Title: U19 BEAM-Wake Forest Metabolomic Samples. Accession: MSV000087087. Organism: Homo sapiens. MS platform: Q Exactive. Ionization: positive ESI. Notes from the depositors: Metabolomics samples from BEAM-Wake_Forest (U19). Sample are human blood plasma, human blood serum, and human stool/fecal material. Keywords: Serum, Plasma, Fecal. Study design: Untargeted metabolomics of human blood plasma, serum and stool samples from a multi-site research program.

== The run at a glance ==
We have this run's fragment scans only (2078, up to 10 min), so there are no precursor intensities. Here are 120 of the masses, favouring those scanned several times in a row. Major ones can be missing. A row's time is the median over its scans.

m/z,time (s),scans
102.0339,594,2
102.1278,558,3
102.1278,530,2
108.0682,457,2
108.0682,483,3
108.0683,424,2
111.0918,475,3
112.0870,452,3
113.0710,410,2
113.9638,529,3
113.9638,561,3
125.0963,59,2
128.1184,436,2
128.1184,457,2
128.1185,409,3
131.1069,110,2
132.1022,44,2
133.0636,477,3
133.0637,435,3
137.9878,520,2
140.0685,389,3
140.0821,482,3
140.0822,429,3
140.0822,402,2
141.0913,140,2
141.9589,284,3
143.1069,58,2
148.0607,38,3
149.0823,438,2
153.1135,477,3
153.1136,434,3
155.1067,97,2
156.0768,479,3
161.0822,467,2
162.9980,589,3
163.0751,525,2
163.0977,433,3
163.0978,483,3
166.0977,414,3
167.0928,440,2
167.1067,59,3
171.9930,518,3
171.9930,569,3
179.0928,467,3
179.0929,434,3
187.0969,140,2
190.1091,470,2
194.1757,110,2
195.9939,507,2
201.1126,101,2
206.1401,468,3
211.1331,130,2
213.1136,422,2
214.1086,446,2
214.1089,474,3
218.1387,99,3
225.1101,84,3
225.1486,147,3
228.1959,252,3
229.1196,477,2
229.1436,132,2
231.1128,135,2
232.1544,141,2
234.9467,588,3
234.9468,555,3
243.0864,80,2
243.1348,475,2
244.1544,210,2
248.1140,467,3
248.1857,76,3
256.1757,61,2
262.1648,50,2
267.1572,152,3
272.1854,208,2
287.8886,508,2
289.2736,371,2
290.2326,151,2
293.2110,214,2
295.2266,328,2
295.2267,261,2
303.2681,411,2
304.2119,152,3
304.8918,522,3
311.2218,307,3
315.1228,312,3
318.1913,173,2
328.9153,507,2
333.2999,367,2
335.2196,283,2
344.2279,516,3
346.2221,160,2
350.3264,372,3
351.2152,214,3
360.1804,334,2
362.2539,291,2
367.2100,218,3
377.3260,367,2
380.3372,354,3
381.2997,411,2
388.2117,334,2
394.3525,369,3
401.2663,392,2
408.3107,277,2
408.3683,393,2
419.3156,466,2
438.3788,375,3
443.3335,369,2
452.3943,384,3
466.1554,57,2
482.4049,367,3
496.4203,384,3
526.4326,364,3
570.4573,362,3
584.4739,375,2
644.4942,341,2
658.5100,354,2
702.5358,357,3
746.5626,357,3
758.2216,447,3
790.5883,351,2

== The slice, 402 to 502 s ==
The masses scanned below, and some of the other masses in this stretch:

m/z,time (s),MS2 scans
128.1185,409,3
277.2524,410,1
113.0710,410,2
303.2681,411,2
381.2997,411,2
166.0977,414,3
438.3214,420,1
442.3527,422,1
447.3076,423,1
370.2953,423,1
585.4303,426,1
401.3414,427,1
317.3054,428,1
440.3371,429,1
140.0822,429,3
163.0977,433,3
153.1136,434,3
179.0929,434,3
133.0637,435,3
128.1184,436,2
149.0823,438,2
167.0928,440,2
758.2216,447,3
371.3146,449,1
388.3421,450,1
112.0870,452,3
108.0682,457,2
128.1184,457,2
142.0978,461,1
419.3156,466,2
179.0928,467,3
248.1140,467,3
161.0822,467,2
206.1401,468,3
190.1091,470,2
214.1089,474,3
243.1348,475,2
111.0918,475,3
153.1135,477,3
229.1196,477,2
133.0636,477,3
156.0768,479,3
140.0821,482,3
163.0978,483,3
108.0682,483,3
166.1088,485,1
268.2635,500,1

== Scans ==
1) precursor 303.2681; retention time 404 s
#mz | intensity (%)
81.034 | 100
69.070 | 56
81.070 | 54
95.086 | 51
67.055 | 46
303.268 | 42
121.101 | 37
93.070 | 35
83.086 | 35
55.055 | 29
Ion formula C21H35O+; adduct and structure open.

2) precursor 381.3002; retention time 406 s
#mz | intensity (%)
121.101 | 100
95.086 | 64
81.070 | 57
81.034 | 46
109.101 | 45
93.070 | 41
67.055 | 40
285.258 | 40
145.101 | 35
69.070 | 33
Ion formula C23H41O4+; adduct and structure open.

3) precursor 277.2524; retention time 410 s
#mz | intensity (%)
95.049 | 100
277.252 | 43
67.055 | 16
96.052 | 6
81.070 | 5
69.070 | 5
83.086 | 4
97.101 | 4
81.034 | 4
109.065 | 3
Ion formula C19H33O+; adduct and structure open.
Structure candidates, most likely first:
- 1-(furan-2-yl)pentadecan-1-ol, CCCCCCCCCCCCCCC(O)c1ccco1 as [M+H-H2O]+: 0.08
- 2-[(E)-pentadec-1-enyl]furan, CCCCCCCCCCCCCC=Cc1ccco1 as [M+H]+: 0.06
- something else: 0.86

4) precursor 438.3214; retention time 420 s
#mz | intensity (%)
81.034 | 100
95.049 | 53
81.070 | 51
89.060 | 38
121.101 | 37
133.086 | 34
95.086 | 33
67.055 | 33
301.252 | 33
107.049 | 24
Ion formula C25H44NO5+; adduct and structure open.

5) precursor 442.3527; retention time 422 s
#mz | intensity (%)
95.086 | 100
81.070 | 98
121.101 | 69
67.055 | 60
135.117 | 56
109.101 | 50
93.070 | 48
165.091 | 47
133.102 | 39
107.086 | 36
Ion formula C25H48NO5+; adduct and structure open.

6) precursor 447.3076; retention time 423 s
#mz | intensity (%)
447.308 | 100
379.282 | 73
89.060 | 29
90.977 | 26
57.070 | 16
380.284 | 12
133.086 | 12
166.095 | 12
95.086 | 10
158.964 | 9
Likely formula C25H44O5 ([M+Na]+, ion C25H44NaO5+). This ion alone may not settle the call.

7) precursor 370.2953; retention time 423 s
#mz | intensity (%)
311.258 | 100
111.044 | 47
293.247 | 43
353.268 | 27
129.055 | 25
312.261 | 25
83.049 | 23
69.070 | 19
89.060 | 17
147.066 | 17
Likely formula C21H36O4 ([M+NH4]+, ion C21H40NO4+).

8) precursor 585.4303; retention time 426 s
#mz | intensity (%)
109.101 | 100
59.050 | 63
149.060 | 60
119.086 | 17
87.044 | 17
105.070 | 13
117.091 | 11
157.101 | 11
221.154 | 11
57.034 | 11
Ion formula C40H57O3+; adduct and structure open. Class: Prenol lipids.

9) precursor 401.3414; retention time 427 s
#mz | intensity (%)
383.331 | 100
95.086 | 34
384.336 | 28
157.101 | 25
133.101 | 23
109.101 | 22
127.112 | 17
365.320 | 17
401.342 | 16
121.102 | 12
Ion formula C27H45O2+; adduct and structure open. Class: Steroids and steroid derivatives.

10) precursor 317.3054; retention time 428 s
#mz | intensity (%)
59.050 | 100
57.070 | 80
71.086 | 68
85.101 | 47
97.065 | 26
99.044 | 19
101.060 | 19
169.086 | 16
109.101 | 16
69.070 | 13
Likely formula C19H40O3 ([M+H]+, ion C19H41O3+).

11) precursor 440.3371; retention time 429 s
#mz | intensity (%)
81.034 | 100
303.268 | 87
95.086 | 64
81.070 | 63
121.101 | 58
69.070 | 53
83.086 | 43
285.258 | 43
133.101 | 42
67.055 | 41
Likely formula C25H42O5 ([M+NH4]+, ion C25H46NO5+). Class: Fatty Acyls.

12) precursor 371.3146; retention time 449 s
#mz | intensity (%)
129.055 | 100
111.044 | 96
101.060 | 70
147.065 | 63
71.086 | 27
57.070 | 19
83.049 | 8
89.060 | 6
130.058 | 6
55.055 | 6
Level 2: Di(2-ethylhexyl) adipate | C22H42O4 | [M+H]+ | CCCCC(CC)COC(=O)CCCCC(=O)OCC(CC)CCCC

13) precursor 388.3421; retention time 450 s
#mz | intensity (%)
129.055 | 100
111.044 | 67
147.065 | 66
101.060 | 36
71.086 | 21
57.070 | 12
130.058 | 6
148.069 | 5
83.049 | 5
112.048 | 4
Appears at about the same time as scan 12, and the two masses fit one molecule, C22H42O4, as [M+H]+ there and [M+NH4]+ here. That would make the ion C22H46NO4+.

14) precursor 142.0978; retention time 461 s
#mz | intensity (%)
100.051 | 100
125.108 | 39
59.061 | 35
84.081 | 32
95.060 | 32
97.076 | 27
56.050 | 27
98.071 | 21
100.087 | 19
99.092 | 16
Ion formula C6H12N3O+; adduct and structure open.

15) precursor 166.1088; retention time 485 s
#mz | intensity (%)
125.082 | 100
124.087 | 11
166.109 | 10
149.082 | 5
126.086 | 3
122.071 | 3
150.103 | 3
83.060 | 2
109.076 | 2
Ion formula C7H12N5+; adduct and structure open.

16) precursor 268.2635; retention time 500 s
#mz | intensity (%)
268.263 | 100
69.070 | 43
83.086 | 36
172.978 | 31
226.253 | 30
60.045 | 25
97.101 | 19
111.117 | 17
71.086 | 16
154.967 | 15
Ion formula C17H34NO+; adduct and structure open.
Structure candidates, most likely first:
- CCCCCCCCCCCCC(O)C(C)NC(C)=O as [M+H-H2O]+ (in silico): 0.05
- N-[(E)-pentadec-2-enyl]acetamide, CCCCCCCCCCCCC=CCNC(C)=O as [M+H]+: 0.04
- CCCCCCCCCCCCCC(O)CNC(C)=O as [M+H-H2O]+ (in silico): 0.03
- something else: 0.88

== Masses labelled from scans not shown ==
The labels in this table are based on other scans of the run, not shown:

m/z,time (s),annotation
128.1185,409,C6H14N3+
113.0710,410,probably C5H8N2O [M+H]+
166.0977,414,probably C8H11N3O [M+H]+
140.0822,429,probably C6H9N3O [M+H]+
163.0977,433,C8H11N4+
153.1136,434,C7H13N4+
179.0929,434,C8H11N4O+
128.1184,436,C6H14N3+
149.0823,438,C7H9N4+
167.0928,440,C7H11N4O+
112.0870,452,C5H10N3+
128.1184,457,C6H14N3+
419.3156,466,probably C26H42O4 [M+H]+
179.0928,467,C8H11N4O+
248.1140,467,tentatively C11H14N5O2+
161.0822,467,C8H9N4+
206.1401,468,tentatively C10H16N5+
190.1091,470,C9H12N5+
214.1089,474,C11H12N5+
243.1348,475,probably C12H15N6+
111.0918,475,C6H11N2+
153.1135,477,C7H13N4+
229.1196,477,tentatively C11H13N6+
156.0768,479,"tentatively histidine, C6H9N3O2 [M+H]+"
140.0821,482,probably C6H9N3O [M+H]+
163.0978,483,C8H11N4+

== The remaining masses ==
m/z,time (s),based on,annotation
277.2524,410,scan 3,C19H33O+
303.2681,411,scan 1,C21H35O+
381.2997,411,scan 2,C23H41O4+
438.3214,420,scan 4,C25H44NO5+
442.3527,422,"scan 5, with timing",probably [M+NH4]+ of the molecule that gives 447.3076 (C25H44O5)
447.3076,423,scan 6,probably C25H44O5 [M+Na]+
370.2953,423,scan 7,probably C21H36O4 [M+NH4]+
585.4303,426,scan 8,C40H57O3+
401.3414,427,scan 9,C27H45O2+
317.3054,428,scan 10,probably C19H40O3 [M+H]+
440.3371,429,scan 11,probably C25H42O5 [M+NH4]+
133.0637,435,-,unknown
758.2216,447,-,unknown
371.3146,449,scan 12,"putatively Di(2-ethylhexyl) adipate, C22H42O4 [M+H]+, usually a lab contaminant"
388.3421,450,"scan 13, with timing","probably [M+NH4]+ of the molecule that gives 371.3146 (putatively Di(2-ethylhexyl) adipate), usually a lab contaminant"
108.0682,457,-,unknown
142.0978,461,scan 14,C6H12N3O+
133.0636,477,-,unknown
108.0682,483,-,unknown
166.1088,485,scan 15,C7H12N5+
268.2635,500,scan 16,C17H34NO+

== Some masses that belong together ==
- At 423 s, 2 masses probably come from one molecule, C25H44O5: 447.3076 [M+Na]+ and 442.3527 [M+NH4]+.
- At 449 s, 2 masses probably come from one molecule, putatively Di(2-ethylhexyl) adipate (C22H42O4), usually a lab contaminant: 371.3146 [M+H]+ and 388.3421 [M+NH4]+.